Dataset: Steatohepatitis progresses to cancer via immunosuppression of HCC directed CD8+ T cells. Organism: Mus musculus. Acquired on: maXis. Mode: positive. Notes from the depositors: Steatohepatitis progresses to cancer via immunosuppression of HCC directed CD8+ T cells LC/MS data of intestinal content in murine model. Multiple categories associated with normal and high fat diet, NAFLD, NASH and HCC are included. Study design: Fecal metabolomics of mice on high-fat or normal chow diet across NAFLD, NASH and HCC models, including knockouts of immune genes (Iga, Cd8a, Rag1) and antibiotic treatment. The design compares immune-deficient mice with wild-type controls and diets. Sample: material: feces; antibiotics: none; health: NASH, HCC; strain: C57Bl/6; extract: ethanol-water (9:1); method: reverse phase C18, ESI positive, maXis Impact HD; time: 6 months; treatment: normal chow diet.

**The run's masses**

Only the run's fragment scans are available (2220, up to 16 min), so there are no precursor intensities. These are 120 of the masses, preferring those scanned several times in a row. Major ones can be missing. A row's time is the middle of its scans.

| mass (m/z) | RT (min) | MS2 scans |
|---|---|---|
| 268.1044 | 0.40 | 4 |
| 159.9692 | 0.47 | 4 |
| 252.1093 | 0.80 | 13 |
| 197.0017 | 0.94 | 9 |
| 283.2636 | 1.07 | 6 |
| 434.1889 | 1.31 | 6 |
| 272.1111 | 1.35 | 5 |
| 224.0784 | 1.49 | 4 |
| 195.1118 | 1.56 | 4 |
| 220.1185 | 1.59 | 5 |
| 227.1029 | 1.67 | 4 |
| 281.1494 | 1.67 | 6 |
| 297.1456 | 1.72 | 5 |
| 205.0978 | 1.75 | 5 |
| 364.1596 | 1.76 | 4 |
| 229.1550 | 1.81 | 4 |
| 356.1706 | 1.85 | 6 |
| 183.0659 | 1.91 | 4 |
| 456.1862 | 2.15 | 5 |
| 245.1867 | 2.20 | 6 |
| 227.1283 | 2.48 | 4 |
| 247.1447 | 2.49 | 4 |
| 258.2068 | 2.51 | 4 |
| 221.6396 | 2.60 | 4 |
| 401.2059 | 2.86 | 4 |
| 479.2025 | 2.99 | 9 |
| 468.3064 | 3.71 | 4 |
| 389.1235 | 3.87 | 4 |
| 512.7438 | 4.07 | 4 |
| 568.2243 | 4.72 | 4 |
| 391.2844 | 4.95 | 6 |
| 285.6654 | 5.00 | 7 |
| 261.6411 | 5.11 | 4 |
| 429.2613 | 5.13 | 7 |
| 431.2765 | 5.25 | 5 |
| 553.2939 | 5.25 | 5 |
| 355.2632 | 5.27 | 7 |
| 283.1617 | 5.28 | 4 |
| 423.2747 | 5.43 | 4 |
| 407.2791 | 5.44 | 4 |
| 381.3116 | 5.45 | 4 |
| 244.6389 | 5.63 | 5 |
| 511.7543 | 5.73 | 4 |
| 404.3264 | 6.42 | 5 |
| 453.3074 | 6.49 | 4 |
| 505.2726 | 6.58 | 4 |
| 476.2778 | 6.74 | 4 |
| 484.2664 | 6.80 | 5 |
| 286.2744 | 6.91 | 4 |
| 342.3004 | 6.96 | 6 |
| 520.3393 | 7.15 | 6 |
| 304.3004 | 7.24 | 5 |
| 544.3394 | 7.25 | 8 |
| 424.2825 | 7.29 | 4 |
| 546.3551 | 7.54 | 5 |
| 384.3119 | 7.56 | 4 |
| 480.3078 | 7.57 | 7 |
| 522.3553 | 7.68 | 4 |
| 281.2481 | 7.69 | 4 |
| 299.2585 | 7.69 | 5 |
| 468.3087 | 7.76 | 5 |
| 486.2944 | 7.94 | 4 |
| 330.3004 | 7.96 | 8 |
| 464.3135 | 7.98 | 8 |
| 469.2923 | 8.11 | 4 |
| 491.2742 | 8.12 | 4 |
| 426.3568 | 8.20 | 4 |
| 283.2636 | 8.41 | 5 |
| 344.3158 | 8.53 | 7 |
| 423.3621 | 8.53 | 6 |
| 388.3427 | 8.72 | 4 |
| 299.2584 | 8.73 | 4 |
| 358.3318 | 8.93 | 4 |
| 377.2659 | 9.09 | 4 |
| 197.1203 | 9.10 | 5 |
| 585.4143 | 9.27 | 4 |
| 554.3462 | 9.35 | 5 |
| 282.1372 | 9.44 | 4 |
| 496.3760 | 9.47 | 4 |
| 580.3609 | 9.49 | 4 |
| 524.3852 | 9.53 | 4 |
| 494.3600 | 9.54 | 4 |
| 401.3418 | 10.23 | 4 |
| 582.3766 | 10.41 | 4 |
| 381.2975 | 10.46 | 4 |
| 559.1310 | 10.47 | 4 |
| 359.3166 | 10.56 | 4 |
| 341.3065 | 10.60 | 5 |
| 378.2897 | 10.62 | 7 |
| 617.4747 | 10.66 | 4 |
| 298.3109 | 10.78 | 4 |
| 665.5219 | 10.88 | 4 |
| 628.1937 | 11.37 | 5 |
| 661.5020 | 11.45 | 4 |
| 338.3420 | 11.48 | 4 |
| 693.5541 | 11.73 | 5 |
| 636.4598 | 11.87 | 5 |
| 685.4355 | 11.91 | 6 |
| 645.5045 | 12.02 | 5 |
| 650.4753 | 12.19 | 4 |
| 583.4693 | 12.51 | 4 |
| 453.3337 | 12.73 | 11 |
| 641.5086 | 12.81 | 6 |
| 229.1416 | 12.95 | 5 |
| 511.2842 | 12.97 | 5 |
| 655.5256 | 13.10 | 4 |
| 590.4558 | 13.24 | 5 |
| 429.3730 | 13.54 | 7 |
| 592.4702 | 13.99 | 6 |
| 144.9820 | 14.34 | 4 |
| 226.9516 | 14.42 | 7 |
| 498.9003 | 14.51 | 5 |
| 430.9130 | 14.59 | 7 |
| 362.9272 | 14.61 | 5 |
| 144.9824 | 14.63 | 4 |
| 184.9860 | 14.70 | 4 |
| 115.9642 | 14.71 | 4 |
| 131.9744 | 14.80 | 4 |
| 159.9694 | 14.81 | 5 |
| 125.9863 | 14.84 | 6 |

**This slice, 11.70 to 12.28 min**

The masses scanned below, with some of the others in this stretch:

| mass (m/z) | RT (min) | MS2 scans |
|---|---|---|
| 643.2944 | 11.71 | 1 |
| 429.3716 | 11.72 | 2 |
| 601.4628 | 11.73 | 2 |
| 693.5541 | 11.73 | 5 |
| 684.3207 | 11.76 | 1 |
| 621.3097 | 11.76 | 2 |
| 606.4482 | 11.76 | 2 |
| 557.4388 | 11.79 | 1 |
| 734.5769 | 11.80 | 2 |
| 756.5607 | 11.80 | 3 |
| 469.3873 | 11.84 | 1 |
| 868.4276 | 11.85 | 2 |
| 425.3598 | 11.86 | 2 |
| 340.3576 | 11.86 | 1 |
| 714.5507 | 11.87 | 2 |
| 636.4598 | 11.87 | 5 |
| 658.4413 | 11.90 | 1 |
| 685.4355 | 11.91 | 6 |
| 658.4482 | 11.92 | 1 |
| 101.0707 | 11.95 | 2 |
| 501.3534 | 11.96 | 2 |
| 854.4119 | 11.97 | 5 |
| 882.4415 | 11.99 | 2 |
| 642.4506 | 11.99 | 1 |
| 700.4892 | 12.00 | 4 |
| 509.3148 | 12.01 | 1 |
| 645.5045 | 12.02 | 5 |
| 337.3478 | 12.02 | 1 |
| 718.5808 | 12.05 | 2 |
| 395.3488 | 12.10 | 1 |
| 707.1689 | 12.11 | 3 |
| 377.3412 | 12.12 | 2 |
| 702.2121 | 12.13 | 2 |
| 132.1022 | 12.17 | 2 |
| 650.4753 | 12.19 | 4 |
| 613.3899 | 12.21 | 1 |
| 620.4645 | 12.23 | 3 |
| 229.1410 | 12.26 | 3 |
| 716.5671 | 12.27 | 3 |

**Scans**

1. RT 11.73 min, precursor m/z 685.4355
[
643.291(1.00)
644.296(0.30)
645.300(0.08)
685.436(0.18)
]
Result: Best ion formula, uncertain: C42H63NaO4P+. This ion alone may not settle the call. Much of the strong signal is not assigned to this ion.

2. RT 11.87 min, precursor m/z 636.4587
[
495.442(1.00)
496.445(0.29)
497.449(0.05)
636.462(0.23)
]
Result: PE 28:0, C33H66NO8P, [M+H]+; phosphatidylethanolamine by its class-specific fragments.
Peak assignments: 636.462 C33H67NO8P+ (precursor); 495.442 C31H59O4+

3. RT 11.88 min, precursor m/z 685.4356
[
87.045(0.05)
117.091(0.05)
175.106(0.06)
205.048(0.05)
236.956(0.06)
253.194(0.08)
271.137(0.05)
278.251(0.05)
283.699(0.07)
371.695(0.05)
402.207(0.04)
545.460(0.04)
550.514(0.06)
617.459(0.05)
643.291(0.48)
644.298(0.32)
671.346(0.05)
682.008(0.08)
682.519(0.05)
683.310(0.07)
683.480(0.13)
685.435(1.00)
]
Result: Best ion formula, uncertain: C42H63NaO4P+. This ion alone may not settle the call.

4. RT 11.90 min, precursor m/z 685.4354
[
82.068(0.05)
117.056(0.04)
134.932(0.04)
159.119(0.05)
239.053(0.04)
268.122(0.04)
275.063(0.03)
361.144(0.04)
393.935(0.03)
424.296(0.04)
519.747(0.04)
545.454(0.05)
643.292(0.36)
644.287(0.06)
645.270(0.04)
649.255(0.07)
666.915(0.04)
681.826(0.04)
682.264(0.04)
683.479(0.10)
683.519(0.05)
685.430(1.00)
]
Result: Best ion formula, uncertain: C42H63NaO4P+. This ion alone may not settle the call.

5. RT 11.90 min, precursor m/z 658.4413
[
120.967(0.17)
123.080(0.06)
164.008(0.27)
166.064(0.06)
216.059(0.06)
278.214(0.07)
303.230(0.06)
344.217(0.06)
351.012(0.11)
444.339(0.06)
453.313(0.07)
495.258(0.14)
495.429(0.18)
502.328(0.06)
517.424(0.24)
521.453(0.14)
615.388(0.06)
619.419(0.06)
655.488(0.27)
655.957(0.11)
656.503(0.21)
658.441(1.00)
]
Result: Comes out with scan 2, and together they fit one molecule, C33H66NO8P, as [M+H]+ there and [M+Na]+ here. The ion is then C33H66NNaO8P+.
Peak assignments: 658.441 C33H66NNaO8P+ (precursor); 521.453 C31H62NaO4+; 517.424 C31H58NaO4+; 164.008 C2H8NNaO4P+; 123.080 C8H11O+; 120.967 C2H2O4P+

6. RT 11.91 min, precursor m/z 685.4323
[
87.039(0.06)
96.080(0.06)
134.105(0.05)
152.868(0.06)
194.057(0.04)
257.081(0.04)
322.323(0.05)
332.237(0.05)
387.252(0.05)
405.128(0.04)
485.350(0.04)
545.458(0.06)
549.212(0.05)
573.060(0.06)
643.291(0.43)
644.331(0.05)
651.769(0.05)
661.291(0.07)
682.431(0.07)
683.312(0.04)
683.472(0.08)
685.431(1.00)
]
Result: Best ion formula, uncertain: C42H63NaO4P+. This ion alone may not settle the call.

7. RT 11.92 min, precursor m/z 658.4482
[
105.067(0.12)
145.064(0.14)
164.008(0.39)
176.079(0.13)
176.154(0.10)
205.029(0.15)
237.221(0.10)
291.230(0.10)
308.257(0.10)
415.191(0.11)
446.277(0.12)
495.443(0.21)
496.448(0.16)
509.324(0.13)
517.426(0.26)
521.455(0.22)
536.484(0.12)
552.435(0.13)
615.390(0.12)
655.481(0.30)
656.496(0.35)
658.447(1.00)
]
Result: Tentatively the lipid PE 28:0 (C33H66NO8P, [M+Na]+). This scan alone may not settle the call.
Peak assignments: 658.447 C33H66NNaO8P+ (precursor); 552.435 C29H63NO6P+; 521.455 C31H62NaO4+; 517.426 C31H58NaO4+; 164.008 C2H8NNaO4P+

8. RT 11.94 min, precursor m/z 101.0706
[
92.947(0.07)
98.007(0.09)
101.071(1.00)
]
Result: Best ion formula, uncertain: C4H9N2O+. This scan alone may not settle the call.

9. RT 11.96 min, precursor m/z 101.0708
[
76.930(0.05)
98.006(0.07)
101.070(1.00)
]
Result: Best ion formula, uncertain: C4H9N2O+. This scan alone may not settle the call.

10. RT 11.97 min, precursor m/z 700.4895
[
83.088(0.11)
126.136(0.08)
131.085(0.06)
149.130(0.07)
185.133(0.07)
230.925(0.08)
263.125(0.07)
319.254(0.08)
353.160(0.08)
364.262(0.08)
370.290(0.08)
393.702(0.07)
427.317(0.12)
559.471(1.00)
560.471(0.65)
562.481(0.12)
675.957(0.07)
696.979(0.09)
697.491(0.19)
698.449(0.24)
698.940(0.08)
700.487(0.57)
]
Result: Best ion formula, uncertain: C38H71NO8P+. Class: Glycerophospholipids.
Peak assignments: 700.487 C38H71NO8P+ (precursor); 562.481 C35H64NO4+; 559.471 C36H63O4+; 427.317 C21H48O6P+; 263.125 C15H19O4+; 185.133 C14H17+; 131.085 C10H11+

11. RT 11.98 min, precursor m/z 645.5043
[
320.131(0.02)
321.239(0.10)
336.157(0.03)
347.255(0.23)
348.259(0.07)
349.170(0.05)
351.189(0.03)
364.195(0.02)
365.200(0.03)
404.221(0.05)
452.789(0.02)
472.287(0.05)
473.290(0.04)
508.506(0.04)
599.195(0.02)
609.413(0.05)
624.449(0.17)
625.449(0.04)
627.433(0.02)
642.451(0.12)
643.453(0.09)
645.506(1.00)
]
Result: Best ion formula, uncertain: C38H70NaO6+.

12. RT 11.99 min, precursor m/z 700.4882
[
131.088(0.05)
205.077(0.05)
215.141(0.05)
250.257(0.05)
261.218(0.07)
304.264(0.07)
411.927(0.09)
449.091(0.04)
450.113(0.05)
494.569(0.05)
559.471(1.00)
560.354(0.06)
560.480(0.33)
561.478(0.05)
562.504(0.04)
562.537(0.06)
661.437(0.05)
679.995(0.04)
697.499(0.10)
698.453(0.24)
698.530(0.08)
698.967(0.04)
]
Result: PE 33:3, C38H70NO8P, [M+H]+; phosphatidylethanolamine by its class-specific fragments.
Peak assignments: 560.480 C32H67NO4P+; 559.471 C36H63O4+; 304.264 C20H34NO+

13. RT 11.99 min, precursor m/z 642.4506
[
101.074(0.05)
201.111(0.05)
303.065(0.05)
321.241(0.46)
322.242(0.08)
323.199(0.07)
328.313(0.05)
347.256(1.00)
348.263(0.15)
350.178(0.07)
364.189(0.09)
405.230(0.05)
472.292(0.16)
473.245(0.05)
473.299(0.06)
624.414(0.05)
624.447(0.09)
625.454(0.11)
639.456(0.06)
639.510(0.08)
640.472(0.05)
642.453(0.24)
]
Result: Formula candidates: C42H60NO4+, score 0.17.

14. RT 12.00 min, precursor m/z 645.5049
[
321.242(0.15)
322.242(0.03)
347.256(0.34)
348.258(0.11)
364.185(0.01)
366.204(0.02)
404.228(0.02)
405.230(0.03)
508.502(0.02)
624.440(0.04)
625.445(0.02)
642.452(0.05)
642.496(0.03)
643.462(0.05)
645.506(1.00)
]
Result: Best ion formula, uncertain: C38H70NaO6+.
Possible structures for C38H70O6 [M+Na]+ (probability): CCCCCCCCC1OC1CCCCCCCC(=O)OCCOC(=O)CCCCCCCC1OC1CCCCCCCC 0.16; CCCCCCC(O)CC=CCCCCCCCC(=O)OCCOC(=O)CCCCCCCC=CCC(O)CCCCCC 0.14; other 0.70

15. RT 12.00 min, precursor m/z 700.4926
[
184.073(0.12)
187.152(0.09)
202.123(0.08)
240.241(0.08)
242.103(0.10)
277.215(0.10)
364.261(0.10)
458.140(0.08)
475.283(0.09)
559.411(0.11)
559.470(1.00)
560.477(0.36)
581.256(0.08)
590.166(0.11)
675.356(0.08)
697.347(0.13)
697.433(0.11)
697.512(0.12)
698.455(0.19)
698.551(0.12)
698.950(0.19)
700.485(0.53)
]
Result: Best ion formula, uncertain: C38H71NO8P+. Class: Glycerophospholipids.
Peak assignments: 700.485 C38H71NO8P+ (precursor); 560.477 C32H67NO4P+; 559.470 C36H63O4+; 559.411 C31H60O6P+; 475.283 C24H44O7P+; 277.215 C18H29O2+; 242.103 C11H16NO5+; 202.123 C13H16NO+; 184.073 C5H15NO4P+

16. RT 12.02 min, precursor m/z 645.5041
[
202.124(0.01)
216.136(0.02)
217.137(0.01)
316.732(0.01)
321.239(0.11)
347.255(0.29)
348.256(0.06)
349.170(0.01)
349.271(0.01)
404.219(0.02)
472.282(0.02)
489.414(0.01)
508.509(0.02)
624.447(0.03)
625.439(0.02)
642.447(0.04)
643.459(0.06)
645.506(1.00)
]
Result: Best ion formula, uncertain: C40H69O6+. This scan alone may not settle the call.
Peak assignments: 645.506 C40H69O6+ (precursor); 489.414 C28H57O6+; 349.271 C22H37O3+; 347.255 C22H35O3+; 321.239 C20H33O3+

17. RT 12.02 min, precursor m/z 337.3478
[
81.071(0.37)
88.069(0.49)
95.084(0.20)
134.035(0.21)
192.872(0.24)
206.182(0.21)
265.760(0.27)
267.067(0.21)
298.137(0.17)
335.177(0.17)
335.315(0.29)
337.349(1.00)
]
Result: Best ion formula, uncertain: C23H45O+. This ion alone may not settle the call.

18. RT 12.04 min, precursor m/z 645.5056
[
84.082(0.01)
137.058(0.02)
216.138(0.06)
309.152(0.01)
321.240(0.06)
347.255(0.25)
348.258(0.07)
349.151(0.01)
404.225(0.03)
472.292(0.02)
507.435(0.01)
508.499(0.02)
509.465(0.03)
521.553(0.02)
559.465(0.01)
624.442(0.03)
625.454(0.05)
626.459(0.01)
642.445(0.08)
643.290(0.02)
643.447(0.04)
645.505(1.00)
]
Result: Best ion formula, uncertain: C40H69O6+. This scan alone may not settle the call.
Peak assignments: 645.505 C40H69O6+ (precursor); 507.435 C32H59O4+; 347.255 C22H35O3+; 321.240 C20H33O3+

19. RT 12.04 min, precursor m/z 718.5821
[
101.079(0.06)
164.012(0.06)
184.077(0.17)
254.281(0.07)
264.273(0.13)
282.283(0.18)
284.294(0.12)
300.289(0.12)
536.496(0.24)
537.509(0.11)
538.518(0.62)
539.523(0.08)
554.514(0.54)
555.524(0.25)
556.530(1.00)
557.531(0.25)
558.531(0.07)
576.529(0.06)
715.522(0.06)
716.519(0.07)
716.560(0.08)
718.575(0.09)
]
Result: Likely formula C40H79NO9 ([M+H]+, ion C40H80NO9+).
Peak assignments: 718.575 C40H80NO9+ (precursor); 576.529 C37H70NO3+; 556.530 C34H70NO4+; 554.514 C34H68NO4+; 538.518 C34H68NO3+; 300.289 C18H38NO2+; 284.294 C18H38NO+; 184.077 C12H10NO+

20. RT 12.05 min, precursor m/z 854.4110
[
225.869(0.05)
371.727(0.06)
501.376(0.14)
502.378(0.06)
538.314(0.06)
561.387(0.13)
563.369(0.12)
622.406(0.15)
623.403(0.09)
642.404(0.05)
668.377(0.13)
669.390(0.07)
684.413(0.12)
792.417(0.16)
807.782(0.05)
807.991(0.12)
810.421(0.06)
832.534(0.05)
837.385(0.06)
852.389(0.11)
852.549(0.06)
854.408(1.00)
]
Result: Neutral losses: NH3 to 837.385, CO2 to 810.421.

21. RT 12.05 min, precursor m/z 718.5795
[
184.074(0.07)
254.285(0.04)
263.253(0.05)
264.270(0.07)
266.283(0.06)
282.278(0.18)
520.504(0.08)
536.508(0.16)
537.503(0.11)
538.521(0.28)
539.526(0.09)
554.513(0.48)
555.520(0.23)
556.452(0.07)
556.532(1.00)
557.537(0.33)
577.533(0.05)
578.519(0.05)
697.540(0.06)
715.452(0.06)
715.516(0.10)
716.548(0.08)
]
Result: Likely formula C40H79NO9 ([M+H]+, ion C40H80NO9+).
Peak assignments: 556.532 C34H70NO4+; 556.452 C32H62NO6+; 554.513 C34H68NO4+; 538.521 C34H68NO3+; 537.503 C38H65O+; 536.508 C34H66NO3+; 520.504 C34H66NO2+; 282.278 C18H36NO+; 266.283 C18H36N+; 264.270 C18H34N+; 254.285 C17H36N+

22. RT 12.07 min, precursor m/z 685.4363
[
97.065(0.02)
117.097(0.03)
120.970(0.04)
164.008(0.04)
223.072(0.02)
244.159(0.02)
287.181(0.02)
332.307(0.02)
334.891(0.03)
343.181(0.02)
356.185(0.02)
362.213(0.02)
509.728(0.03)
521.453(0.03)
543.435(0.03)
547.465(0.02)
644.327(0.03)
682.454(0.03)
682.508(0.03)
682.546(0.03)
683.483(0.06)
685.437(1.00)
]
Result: Best ion formula, uncertain: C42H63NaO4P+. This ion alone may not settle the call.

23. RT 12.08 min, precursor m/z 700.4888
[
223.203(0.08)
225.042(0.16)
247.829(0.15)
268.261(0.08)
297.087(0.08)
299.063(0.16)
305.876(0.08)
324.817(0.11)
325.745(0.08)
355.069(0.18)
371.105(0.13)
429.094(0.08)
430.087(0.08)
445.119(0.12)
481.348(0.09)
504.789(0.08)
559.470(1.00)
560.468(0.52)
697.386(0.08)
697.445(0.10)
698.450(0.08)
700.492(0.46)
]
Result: Best ion formula, uncertain: C38H71NO8P+. Class: Glycerophospholipids.
Peak assignments: 700.492 C38H71NO8P+ (precursor); 560.468 C35H62NO4+; 559.470 C36H63O4+; 297.087 C14H18O5P+; 268.261 C17H34NO+

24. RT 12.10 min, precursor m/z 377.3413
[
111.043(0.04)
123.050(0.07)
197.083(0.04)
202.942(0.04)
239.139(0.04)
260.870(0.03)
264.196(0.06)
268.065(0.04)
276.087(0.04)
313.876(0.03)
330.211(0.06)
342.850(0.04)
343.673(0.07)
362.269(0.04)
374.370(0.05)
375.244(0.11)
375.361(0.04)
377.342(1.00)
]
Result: Best ion formula, uncertain: C25H45O2+. This scan alone may not settle the call.

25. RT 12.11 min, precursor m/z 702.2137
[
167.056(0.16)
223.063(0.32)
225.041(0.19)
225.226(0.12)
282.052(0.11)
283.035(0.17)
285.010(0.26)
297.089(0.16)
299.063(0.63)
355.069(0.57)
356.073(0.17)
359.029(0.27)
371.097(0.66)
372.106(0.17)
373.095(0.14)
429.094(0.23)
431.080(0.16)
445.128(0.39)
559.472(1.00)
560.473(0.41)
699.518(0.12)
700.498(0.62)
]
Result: Likely siloxane background ion. This scan alone may not settle the call.

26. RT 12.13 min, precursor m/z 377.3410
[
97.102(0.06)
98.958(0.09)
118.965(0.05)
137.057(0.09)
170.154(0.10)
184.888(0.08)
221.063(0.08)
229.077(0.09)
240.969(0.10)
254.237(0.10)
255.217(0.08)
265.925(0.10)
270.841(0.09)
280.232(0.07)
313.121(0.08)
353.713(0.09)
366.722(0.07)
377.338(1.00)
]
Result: Best ion formula, uncertain: C25H45O2+. This scan alone may not settle the call.

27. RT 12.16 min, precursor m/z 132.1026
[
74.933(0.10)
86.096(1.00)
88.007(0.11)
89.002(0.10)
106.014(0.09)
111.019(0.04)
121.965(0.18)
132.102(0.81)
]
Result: Likely formula C6H13NO2 ([M+H]+, ion C6H14NO2+). Class: Carboxylic acids and derivatives. This scan alone may not settle the call.
Peak assignments: 132.102 C6H14NO2+ (precursor); 86.096 C5H12N+
Possible structures for C6H13NO2 [M+H]+ (probability): Leucine, CC(C)CC(N)C(=O)O 0.27; Isoleucine, CCC(C)C(N)C(=O)O 0.04; other 0.69

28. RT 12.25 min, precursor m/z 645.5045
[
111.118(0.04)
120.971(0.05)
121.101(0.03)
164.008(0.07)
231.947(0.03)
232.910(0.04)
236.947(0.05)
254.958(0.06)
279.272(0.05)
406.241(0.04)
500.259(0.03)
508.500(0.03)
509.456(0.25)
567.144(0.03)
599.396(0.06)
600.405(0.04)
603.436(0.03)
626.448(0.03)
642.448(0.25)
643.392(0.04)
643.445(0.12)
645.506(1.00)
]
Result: Best ion formula, uncertain: C40H69O6+. This scan alone may not settle the call.

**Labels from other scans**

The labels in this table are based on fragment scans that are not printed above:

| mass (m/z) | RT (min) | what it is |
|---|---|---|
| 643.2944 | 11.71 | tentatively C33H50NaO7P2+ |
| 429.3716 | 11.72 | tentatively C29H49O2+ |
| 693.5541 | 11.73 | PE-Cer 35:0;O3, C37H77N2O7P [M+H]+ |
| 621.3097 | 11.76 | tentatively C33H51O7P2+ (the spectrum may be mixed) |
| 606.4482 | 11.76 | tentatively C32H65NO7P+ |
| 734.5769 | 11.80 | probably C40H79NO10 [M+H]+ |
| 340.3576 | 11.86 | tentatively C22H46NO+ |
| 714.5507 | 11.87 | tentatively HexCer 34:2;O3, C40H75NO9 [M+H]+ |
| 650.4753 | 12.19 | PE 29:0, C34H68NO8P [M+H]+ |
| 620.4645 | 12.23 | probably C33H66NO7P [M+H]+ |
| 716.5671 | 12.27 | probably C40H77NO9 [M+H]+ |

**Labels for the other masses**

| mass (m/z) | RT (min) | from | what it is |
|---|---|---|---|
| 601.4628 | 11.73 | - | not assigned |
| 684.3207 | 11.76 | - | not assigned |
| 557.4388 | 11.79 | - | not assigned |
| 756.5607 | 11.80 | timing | probably [M+Na]+ of the molecule that gives 734.5769 (C40H79NO10) |
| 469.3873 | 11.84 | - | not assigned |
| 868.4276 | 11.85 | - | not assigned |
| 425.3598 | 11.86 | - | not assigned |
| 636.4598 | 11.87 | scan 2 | PE 28:0, C33H66NO8P [M+H]+ |
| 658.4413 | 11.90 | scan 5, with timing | probably [M+Na]+ of the molecule that gives 636.4598 (PE 28:0) |
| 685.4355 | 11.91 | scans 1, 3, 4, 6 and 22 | tentatively C42H63NaO4P+ (the spectrum may be mixed) |
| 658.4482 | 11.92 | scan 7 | tentatively PE 28:0, C33H66NO8P [M+Na]+ |
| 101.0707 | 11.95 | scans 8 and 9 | tentatively C4H9N2O+ |
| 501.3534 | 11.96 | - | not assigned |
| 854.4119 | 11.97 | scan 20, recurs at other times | not assigned (perhaps background, or a peak's tail) |
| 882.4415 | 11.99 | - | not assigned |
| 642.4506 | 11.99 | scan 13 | not assigned |
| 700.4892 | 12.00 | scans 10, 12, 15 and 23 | PE 33:3, C38H70NO8P [M+H]+ |
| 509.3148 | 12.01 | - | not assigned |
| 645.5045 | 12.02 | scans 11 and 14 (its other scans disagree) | tentatively C38H70NaO6+ |
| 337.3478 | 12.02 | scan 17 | tentatively C23H45O+ |
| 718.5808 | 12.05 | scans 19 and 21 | probably C40H79NO9 [M+H]+ |
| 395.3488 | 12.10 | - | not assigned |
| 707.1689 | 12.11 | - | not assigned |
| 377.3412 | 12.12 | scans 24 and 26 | tentatively C25H45O2+ |
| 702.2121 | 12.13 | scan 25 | probably a siloxane background ion |
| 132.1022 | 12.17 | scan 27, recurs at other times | probably C6H13NO2 [M+H]+ (perhaps background, or a peak's tail) |
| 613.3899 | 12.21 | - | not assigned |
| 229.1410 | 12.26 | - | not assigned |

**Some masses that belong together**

- At 11.80 min, 2 masses probably come from one molecule, C40H79NO10: 734.5769 [M+H]+ and 756.5607 [M+Na]+.
- At 11.87 min, 2 masses probably come from one molecule, PE 28:0 (C33H66NO8P): 636.4598 [M+H]+ and 658.4413 [M+Na]+.